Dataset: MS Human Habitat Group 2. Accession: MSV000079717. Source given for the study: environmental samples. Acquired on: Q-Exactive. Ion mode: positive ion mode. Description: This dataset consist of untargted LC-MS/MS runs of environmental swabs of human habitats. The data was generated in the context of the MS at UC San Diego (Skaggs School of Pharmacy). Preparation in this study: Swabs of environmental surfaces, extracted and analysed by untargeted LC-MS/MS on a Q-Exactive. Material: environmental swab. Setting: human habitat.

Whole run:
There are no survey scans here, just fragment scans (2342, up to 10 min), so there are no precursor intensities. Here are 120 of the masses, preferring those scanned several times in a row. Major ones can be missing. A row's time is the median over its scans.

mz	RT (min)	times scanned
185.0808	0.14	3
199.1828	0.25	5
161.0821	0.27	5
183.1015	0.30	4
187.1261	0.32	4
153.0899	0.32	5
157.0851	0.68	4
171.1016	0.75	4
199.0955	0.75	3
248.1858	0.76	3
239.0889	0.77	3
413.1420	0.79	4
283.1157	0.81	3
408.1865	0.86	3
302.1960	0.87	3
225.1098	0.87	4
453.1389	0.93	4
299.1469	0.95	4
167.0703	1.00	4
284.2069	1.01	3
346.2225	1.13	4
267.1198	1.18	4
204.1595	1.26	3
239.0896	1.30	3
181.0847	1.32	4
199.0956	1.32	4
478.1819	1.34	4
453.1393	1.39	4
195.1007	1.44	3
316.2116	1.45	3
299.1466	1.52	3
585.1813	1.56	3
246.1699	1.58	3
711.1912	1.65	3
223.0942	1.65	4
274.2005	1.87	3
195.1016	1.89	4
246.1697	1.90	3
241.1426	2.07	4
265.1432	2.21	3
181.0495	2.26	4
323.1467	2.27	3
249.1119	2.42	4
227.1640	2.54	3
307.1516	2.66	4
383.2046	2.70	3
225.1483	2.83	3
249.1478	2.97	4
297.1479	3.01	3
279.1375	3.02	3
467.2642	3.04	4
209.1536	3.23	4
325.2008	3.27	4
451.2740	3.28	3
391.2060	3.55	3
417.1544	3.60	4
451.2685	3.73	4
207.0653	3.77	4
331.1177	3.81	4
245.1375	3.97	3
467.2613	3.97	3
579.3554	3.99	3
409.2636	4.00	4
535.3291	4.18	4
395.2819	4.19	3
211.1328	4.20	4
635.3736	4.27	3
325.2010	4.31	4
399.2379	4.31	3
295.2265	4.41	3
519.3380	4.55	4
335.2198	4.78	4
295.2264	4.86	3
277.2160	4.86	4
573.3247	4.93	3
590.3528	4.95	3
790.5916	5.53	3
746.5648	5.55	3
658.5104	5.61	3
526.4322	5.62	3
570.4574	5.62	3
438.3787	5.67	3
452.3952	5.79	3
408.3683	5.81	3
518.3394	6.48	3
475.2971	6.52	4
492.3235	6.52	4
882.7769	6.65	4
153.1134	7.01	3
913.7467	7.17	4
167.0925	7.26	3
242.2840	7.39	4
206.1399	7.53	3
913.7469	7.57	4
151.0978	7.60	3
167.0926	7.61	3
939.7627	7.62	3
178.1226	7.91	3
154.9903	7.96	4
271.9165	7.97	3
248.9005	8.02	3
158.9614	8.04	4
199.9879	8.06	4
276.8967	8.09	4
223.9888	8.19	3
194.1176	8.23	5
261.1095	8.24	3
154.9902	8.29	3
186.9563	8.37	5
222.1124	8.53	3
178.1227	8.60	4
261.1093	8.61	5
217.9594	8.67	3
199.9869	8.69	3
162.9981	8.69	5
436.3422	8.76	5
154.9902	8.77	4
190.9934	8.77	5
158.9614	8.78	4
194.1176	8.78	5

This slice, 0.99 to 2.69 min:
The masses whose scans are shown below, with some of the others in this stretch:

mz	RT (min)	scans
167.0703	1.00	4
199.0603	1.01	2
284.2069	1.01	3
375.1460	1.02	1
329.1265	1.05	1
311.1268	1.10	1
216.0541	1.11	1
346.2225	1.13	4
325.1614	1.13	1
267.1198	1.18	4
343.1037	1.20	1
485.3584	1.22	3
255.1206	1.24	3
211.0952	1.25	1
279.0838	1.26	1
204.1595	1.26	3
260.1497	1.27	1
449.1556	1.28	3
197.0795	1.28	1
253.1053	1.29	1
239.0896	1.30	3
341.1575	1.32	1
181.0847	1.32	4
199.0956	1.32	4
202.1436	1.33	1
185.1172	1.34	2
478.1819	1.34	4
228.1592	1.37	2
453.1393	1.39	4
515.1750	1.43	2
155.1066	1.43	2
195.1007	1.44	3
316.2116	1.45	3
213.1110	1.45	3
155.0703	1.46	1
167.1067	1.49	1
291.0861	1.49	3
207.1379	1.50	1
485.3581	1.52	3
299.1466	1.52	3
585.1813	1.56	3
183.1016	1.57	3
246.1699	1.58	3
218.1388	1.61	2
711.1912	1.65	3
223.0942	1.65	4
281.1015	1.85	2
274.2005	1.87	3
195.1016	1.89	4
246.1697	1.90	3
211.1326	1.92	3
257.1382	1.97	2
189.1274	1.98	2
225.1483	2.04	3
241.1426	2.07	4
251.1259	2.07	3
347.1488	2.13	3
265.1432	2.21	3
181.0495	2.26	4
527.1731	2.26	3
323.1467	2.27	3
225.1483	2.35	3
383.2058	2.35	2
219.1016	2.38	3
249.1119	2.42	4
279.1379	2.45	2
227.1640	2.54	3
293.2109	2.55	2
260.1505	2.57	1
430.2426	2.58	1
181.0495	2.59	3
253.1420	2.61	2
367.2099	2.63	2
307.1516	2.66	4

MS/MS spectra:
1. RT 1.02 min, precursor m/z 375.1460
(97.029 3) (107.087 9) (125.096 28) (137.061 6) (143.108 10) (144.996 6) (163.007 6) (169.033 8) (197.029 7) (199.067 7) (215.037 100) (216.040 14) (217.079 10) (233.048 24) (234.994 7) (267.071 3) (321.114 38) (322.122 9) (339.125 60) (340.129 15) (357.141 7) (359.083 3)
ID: Neutral losses: 2 H2O to 339.125, 3 H2O to 321.114.

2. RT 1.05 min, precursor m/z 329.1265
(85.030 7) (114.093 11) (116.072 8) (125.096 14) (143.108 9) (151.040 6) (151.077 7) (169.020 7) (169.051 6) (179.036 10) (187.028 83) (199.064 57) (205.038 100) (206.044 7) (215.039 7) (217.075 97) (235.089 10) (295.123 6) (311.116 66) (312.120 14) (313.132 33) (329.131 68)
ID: Neutral losses: H2O to 311.116.

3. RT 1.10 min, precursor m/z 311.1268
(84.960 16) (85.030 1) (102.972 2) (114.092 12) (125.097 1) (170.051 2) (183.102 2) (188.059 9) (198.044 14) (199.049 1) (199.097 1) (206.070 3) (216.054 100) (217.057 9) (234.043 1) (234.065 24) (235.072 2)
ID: Small ions: 114.092 C6H12NO+. Formula candidates: C14H20ClN4O2+, score 0.14.

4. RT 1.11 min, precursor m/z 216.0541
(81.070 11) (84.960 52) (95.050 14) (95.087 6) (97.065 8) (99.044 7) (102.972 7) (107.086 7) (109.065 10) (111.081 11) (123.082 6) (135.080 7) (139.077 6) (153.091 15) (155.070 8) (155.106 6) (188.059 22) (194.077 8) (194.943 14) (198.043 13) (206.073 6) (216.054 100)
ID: Neutral losses: H2O to 198.043, CO to 188.059. Small ions: 155.070 C8H11O3+, 111.081 C7H11O+, 109.065 C7H9O+, 99.044 C5H7O2+, 97.065 C6H9O+, 95.050 C6H7O+, 81.070 C6H9+.

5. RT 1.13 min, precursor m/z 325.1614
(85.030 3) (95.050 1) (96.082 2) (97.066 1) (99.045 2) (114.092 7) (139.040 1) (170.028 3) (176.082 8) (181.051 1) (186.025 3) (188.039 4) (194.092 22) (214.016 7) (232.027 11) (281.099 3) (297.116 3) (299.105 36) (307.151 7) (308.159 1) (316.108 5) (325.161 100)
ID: Neutral losses: H2O to 307.151. Small ions: 114.092 C6H12NO+.

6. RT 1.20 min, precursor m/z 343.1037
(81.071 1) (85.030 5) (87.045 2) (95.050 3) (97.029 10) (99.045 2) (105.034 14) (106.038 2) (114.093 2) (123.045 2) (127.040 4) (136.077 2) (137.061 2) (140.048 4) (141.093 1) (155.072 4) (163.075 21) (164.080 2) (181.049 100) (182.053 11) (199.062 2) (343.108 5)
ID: Tentatively COc1cc(C(=O)OCC2OC(O)C(O)C(O)C2O)cc(OC)c1O or a related isomer (C15H20O10, [M+H-H2O]+). Estimated probability 0.54. Class: Tannins.
Peaks: m/z 97.029 C5H5O2+; m/z 105.034 C7H5O+; m/z 163.075 C10H11O2+; m/z 181.049 C9H9O4+

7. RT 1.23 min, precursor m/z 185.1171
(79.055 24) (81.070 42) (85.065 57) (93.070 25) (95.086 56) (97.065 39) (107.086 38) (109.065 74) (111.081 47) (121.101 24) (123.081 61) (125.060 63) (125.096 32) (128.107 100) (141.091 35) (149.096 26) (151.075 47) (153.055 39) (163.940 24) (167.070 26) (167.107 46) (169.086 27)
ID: Likely formula C10H16O3 ([M+H]+, ion C10H17O3+). Estimated probability 0.94.
Peaks: m/z 79.055 C6H7+; m/z 81.070 C6H9+; m/z 85.065 C5H9O+; m/z 93.070 C7H9+ (loss of C3H8O3); m/z 95.086 C7H11+ (loss of C3H6O3); m/z 97.065 C6H9O+ (loss of C4H8O2); m/z 107.086 C8H11+ (loss of C2H6O3); m/z 109.065 C7H9O+ (loss of C3H8O2); m/z 111.081 C7H11O+ (loss of C3H6O2); m/z 125.060 C7H9O2+ (loss of C3H8O); m/z 141.091 C8H13O2+ (loss of C2H4O); m/z 151.075 C9H11O2+; m/z 167.107 C10H15O2+ (loss of H2O); m/z 169.086 C9H13O3+ (loss of CH4)

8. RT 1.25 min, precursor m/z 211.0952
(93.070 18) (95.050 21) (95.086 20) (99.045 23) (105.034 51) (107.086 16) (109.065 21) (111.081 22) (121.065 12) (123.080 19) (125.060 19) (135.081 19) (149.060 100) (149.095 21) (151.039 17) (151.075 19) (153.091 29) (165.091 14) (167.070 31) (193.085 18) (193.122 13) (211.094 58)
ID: Neutral losses: H2O to 193.085, CH2O2 to 165.091, C2H4O2 to 151.075. Small ions: 125.060 C7H9O2+, 121.065 C8H9O+, 111.081 C7H11O+, 109.065 C7H9O+, 107.086 C8H11+, 99.045 C5H7O2+, 95.086 C7H11+, 95.050 C6H7O+, 93.070 C7H9+.

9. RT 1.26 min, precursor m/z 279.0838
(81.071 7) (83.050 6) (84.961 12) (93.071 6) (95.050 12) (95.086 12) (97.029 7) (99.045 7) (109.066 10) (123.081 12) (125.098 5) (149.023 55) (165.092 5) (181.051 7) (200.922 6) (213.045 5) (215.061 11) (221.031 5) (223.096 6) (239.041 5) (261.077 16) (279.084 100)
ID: Tentative composition C12H16NaO6+. Estimated probability 0.82.
Peaks: m/z 93.071 C7H9+; m/z 95.086 C7H11+; m/z 97.029 C5H5O2+; m/z 109.066 C7H9O+; m/z 149.023 C8H5O3+; m/z 279.084 precursor

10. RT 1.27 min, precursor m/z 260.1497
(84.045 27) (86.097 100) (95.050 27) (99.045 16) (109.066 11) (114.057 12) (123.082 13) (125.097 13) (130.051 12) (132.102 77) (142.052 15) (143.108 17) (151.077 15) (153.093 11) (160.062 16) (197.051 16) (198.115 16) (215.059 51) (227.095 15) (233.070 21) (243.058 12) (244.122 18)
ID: The ion is C12H22NO5+. This scan alone may not settle the call.

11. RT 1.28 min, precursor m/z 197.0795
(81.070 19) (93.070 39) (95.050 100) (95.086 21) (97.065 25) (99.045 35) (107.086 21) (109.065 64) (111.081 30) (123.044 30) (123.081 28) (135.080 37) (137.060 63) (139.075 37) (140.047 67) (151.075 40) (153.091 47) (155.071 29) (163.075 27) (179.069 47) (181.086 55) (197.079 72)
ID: Neutral losses: H2O to 179.069, CO2 to 153.091, C2H4O2 to 137.060. Small ions: 155.071 C8H11O3+, 123.044 C7H7O2+, 111.081 C7H11O+, 109.065 C7H9O+, 107.086 C8H11+, 99.045 C5H7O2+, 97.065 C6H9O+, 95.086 C7H11+, 95.050 C6H7O+, 93.070 C7H9+, 81.070 C6H9+.

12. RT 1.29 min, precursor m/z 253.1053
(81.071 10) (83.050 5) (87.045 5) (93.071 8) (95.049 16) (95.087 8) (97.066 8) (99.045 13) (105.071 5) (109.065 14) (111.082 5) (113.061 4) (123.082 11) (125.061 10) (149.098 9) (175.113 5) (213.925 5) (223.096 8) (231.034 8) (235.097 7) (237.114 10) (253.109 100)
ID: Neutral losses: CH2O to 223.096. Small ions: 109.065 C7H9O+, 95.049 C6H7O+, 83.050 C5H7O+.

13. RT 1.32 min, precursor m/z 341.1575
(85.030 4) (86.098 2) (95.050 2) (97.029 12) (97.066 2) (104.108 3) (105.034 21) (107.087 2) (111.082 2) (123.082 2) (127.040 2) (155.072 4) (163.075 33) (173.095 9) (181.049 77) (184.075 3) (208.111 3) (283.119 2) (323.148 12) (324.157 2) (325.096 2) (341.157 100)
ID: Neutral losses: H2O to 323.148. Small ions: 97.029 C5H5O2+.

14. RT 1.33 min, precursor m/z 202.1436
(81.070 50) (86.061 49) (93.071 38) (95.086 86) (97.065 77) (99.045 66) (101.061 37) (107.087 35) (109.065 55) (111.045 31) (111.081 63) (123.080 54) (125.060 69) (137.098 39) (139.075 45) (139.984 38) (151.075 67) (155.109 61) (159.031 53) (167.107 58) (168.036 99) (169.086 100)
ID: Appears at about the same time as scan 7, and the two masses fit one molecule, C10H16O3, as [M+H]+ there and [M+NH4]+ here. The ion is then C10H20NO3+.

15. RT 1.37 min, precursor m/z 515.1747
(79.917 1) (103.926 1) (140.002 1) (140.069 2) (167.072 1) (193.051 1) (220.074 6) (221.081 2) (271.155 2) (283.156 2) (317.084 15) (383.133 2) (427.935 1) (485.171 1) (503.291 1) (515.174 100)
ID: Likely formula C21H32O13 ([M+Na]+, ion C21H32NaO13+). This scan alone may not settle the call. Estimated probability 0.70.
Peaks: m/z 220.074 C12H12O4+•; m/z 221.081 C12H13O4+; m/z 317.084 C11H18NaO9+; m/z 383.133 C18H23O9+; m/z 515.174 precursor

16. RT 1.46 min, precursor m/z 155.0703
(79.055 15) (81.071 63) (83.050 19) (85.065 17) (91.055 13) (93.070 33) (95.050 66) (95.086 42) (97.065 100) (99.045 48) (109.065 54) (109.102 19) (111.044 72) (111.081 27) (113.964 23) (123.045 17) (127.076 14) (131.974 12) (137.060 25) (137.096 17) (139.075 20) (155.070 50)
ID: The ion is C8H11O3+. Estimated probability 1.00.
Peaks: m/z 79.055 C6H7+ (loss of C2H4O3); m/z 81.071 C6H9+ (loss of C2H2O3); m/z 83.050 C5H7O+ (loss of C3H4O2); m/z 85.065 C5H9O+ (loss of C3H2O2); m/z 91.055 C7H7+ (loss of CH2O2 + H2O); m/z 93.070 C7H9+ (loss of CH2O3); m/z 95.050 C6H7O+ (loss of C2H4O2); m/z 97.065 C6H9O+ (loss of C2H2O2); m/z 99.045 C5H7O2+ (loss of C3H4O); m/z 109.065 C7H9O+ (loss of CH2O2); m/z 111.044 C6H7O2+ (loss of C2H4O); m/z 111.081 C7H11O+ (loss of CO2); m/z 123.045 C7H7O2+ (loss of CH4O); m/z 127.076 C7H11O2+ (loss of CO); m/z 137.060 C8H9O2+ (loss of H2O); m/z 155.070 precursor

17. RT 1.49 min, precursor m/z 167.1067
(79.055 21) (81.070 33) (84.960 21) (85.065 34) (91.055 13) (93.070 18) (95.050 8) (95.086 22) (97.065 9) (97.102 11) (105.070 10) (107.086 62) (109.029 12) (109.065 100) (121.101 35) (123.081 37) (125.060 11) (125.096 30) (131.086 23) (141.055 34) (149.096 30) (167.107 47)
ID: The ion is C10H15O2+. Estimated probability 1.00.
Peaks: m/z 79.055 C6H7+ (loss of C4H8O2); m/z 81.070 C6H9+ (loss of C4H6O2); m/z 85.065 C5H9O+ (loss of C5H6O); m/z 91.055 C7H7+ (loss of C3H8O2); m/z 93.070 C7H9+ (loss of C3H6O2); m/z 95.050 C6H7O+ (loss of C4H8O); m/z 95.086 C7H11+ (loss of C3H4O2); m/z 97.065 C6H9O+ (loss of C4H6O); m/z 97.102 C7H13+ (loss of C3H2O2); m/z 105.070 C8H9+ (loss of C2H6O2); m/z 107.086 C8H11+ (loss of C2H4O2); m/z 109.029 C6H5O2+ (loss of C4H10); m/z 109.065 C7H9O+ (loss of C3H6O); m/z 125.060 C7H9O2+ (loss of C3H6); m/z 131.086 C10H11+ (loss of 2 H2O); m/z 167.107 precursor

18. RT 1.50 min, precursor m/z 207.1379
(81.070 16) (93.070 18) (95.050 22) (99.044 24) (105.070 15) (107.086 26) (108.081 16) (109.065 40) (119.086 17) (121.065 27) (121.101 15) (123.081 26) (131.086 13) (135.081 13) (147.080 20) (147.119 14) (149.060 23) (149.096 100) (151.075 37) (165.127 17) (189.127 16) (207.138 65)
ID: The ion is C13H19O2+. Estimated probability 1.00.
Peaks: m/z 81.070 C6H9+; m/z 93.070 C7H9+; m/z 95.050 C6H7O+; m/z 99.044 C5H7O2+; m/z 105.070 C8H9+; m/z 107.086 C8H11+; m/z 109.065 C7H9O+ (loss of C6H10O); m/z 119.086 C9H11+ (loss of C4H8O2); m/z 121.065 C8H9O+ (loss of C5H10O); m/z 131.086 C10H11+ (loss of C3H8O2); m/z 147.080 C10H11O+ (loss of C3H8O); m/z 149.060 C9H9O2+ (loss of C4H10); m/z 151.075 C9H11O2+ (loss of C4H8); m/z 165.127 C11H17O+ (loss of C2H2O); m/z 189.127 C13H17O+ (loss of H2O); m/z 207.138 precursor

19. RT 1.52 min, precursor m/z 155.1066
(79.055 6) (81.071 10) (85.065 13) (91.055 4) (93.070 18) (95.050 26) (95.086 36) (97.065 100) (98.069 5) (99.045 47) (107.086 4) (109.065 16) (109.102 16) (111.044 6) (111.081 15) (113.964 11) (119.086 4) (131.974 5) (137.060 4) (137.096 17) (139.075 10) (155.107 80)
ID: The ion is C9H15O2+. Estimated probability 1.00.
Peaks: m/z 79.055 C6H7+ (loss of C3H8O2); m/z 81.071 C6H9+ (loss of C3H6O2); m/z 85.065 C5H9O+ (loss of C4H6O); m/z 93.070 C7H9+ (loss of C2H6O2); m/z 95.050 C6H7O+ (loss of C3H8O); m/z 95.086 C7H11+ (loss of C2H4O2); m/z 97.065 C6H9O+ (loss of C3H6O); m/z 99.045 C5H7O2+ (loss of C4H8); m/z 107.086 C8H11+ (loss of CH4O2); m/z 109.065 C7H9O+ (loss of C2H6O); m/z 109.102 C8H13+ (loss of CH2O2); m/z 111.044 C6H7O2+ (loss of C3H8); m/z 111.081 C7H11O+ (loss of C2H4O); m/z 119.086 C9H11+ (loss of 2 H2O); m/z 137.096 C9H13O+ (loss of H2O); m/z 139.075 C8H11O2+ (loss of CH4); m/z 155.107 precursor

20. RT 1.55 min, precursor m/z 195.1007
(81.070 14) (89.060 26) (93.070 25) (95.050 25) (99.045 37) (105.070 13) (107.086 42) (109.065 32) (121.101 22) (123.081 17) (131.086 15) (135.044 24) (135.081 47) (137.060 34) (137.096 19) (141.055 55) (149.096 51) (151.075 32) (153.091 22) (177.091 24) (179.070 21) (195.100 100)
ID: The ion is C11H15O3+. Estimated probability 0.92.
Peaks: m/z 81.070 C6H9+; m/z 93.070 C7H9+; m/z 95.050 C6H7O+; m/z 99.045 C5H7O2+ (loss of C6H8O); m/z 105.070 C8H9+ (loss of C3H6O3); m/z 107.086 C8H11+ (loss of C3H4O3); m/z 109.065 C7H9O+ (loss of C4H6O2); m/z 131.086 C10H11+ (loss of CH2O2 + H2O); m/z 135.044 C8H7O2+ (loss of C3H8O); m/z 137.060 C8H9O2+ (loss of C3H6O); m/z 137.096 C9H13O+ (loss of C2H2O2); m/z 141.055 C7H9O3+ (loss of C4H6); m/z 151.075 C9H11O2+ (loss of C2H4O); m/z 153.091 C9H13O2+ (loss of C2H2O); m/z 177.091 C11H13O2+ (loss of H2O); m/z 179.070 C10H11O3+ (loss of CH4); m/z 195.100 precursor

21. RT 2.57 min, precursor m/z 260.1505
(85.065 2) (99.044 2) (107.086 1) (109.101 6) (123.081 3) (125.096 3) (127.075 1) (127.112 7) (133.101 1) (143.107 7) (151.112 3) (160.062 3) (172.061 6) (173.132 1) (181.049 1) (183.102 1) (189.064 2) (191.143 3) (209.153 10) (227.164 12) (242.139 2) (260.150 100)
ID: Neutral losses: H2O to 242.139. Small ions: 160.062 C7H6N5+, 151.112 C10H15O+, 143.107 C8H15O2+, 127.112 C8H15O+, 127.075 C7H11O2+, 109.101 C8H13+, 107.086 C8H11+, 99.044 C5H7O2+, 85.065 C5H9O+.

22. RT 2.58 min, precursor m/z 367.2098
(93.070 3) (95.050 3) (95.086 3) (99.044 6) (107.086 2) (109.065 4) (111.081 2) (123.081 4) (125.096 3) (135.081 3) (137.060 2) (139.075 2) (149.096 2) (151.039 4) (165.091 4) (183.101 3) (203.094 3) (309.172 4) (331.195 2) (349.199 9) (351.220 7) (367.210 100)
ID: Tentative composition C18H32NaO6+. Estimated probability 0.77.
Peaks: m/z 93.070 C7H9+; m/z 95.050 C6H7O+; m/z 95.086 C7H11+; m/z 99.044 C5H7O2+; m/z 107.086 C8H11+; m/z 109.065 C7H9O+; m/z 111.081 C7H11O+; m/z 137.060 C8H9O2+; m/z 139.075 C8H11O2+; m/z 151.039 C8H7O3+; m/z 165.091 C10H13O2+; m/z 183.101 C10H15O3+; m/z 349.199 C18H30NaO5+ (loss of H2O); m/z 367.210 precursor

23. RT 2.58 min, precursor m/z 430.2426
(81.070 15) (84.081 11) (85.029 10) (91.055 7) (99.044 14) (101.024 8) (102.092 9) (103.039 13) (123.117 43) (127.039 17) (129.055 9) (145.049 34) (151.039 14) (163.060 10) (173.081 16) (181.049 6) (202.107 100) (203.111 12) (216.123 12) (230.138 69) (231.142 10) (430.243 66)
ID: Likely formula C21H35NO8 ([M+H]+, ion C21H36NO8+). This scan alone may not settle the call. Estimated probability 0.83.
Peaks: m/z 81.070 C6H9+; m/z 84.081 C5H10N+; m/z 85.029 C4H5O2+; m/z 91.055 C7H7+; m/z 99.044 C5H7O2+; m/z 101.024 C4H5O3+; m/z 102.092 C5H12NO+; m/z 103.039 C4H7O3+; m/z 123.117 C9H15+; m/z 127.039 C6H7O3+; m/z 129.055 C6H9O3+; m/z 145.049 C6H9O4+; m/z 151.039 C8H7O3+; m/z 163.060 C6H11O5+; m/z 173.081 C8H13O4+; m/z 181.049 C9H9O4+; m/z 202.107 C9H16NO4+; m/z 216.123 C10H18NO4+; m/z 230.138 C11H20NO4+; m/z 430.243 precursor
Ranked candidates for C21H35NO8 [M+H]+: CCOC(=O)CCC(=O)OCCN1C(C)(C)CC(OC(=O)CCC(=O)O)CC1(C)C (in silico) (0.17); other (0.83)

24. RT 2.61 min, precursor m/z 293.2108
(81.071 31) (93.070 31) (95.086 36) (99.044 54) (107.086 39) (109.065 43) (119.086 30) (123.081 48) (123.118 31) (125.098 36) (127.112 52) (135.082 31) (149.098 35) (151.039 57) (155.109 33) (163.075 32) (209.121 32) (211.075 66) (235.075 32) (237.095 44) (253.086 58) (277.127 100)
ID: The ion is C18H29O3+. Estimated probability 0.98.
Peaks: m/z 81.071 C6H9+; m/z 93.070 C7H9+; m/z 95.086 C7H11+; m/z 99.044 C5H7O2+; m/z 107.086 C8H11+; m/z 109.065 C7H9O+; m/z 119.086 C9H11+; m/z 127.112 C8H15O+; m/z 151.039 C8H7O3+; m/z 163.075 C10H11O2+

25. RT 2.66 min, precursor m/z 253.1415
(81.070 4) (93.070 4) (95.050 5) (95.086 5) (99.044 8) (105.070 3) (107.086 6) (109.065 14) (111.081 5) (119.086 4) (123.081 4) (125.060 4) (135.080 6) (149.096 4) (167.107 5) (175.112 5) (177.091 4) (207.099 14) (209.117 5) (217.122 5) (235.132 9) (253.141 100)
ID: Tentative composition C12H22NaO4+. This spectrum alone may not be enough to confirm it. Estimated probability 0.69.
Peaks: m/z 81.070 C6H9+; m/z 93.070 C7H9+; m/z 95.050 C6H7O+; m/z 95.086 C7H11+; m/z 99.044 C5H7O2+; m/z 105.070 C8H9+; m/z 107.086 C8H11+; m/z 109.065 C7H9O+; m/z 111.081 C7H11O+; m/z 119.086 C9H11+; m/z 125.060 C7H9O2+; m/z 167.107 C10H15O2+; m/z 175.112 C12H15O+; m/z 207.099 C10H16NaO3+ (loss of C2H6O); m/z 253.141 precursor

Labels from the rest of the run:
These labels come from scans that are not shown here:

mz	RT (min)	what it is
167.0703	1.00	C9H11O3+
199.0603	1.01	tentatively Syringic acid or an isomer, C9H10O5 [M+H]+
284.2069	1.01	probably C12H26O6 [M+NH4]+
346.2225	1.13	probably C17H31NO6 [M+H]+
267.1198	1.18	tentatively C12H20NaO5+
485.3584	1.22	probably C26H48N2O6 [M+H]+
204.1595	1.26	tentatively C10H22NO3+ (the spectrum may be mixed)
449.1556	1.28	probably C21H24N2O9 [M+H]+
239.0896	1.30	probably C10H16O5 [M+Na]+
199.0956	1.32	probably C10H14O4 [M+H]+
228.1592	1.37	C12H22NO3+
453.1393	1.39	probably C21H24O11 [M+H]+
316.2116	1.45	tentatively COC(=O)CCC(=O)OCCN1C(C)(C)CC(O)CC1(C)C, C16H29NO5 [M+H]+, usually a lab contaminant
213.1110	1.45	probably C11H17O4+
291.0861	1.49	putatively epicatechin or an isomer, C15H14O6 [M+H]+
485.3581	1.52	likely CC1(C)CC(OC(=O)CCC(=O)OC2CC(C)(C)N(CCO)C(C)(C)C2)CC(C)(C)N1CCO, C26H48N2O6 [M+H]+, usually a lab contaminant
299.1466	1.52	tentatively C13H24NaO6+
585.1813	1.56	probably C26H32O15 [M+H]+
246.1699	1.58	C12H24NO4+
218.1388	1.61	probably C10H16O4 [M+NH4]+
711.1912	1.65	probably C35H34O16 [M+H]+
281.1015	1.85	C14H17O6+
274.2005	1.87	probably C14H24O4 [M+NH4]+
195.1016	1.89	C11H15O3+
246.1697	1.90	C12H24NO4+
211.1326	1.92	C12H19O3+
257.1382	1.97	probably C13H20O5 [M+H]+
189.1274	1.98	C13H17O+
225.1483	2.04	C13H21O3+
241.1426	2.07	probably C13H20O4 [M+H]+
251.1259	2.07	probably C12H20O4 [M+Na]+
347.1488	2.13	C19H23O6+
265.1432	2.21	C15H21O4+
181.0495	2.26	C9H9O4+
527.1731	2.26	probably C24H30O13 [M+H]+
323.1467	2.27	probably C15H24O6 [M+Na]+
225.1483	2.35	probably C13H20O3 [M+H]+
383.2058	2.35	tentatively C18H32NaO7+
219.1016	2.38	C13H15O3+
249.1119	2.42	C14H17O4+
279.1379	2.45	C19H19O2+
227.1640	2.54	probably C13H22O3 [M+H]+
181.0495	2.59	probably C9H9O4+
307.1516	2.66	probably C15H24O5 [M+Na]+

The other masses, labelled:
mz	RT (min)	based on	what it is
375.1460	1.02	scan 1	unassigned
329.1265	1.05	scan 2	unassigned
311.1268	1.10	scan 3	unassigned
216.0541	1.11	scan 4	unassigned
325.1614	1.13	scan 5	unassigned
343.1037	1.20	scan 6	tentatively COc1cc(C(=O)OCC2OC(O)C(O)C(O)C2O)cc(OC)c1O or an isomer, C15H20O10 [M+H-H2O]+
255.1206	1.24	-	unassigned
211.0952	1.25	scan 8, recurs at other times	unassigned (perhaps background, or a peak's tail)
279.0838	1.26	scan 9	tentatively C12H16NaO6+
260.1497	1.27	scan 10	probably C12H22NO5+
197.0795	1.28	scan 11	unassigned
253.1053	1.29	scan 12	unassigned
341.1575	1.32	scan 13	unassigned
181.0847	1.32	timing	probably [M+H-H2O]+ of the molecule that gives 199.0956 (C10H14O4)
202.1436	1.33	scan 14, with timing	probably [M+NH4]+ of the molecule that gives 185.1172 (C10H16O3)
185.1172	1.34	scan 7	probably C10H16O3 [M+H]+
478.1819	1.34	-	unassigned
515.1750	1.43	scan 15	probably C21H32O13 [M+Na]+
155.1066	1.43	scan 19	C9H15O2+
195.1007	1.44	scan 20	C11H15O3+
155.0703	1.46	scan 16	C8H11O3+
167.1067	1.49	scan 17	C10H15O2+
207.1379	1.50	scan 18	C13H19O2+
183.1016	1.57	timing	probably [M+H-H2O]+ of the molecule that gives 218.1388 (C10H16O4)
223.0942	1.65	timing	probably [M+Na]+ of the molecule that gives 218.1388 (C10H16O4)
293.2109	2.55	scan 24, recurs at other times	C18H29O3+ (perhaps background, or a peak's tail)
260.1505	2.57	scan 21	unassigned
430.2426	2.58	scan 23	probably C21H35NO8 [M+H]+
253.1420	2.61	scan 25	tentatively C12H22NaO4+
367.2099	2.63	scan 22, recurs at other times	tentatively C18H32NaO6+ (perhaps background, or a peak's tail)

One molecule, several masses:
- At 1.32 min, 2 masses probably come from one molecule, C10H14O4: 199.0956 [M+H]+ and 181.0847 [M+H-H2O]+.
- At 1.34 min, 2 masses probably come from one molecule, C10H16O3: 185.1172 [M+H]+ and 202.1436 [M+NH4]+.
- At 1.61 min, 3 masses probably come from one molecule, C10H16O4: 218.1388 [M+NH4]+, 223.0942 [M+Na]+ and 183.1016 [M+H-H2O]+.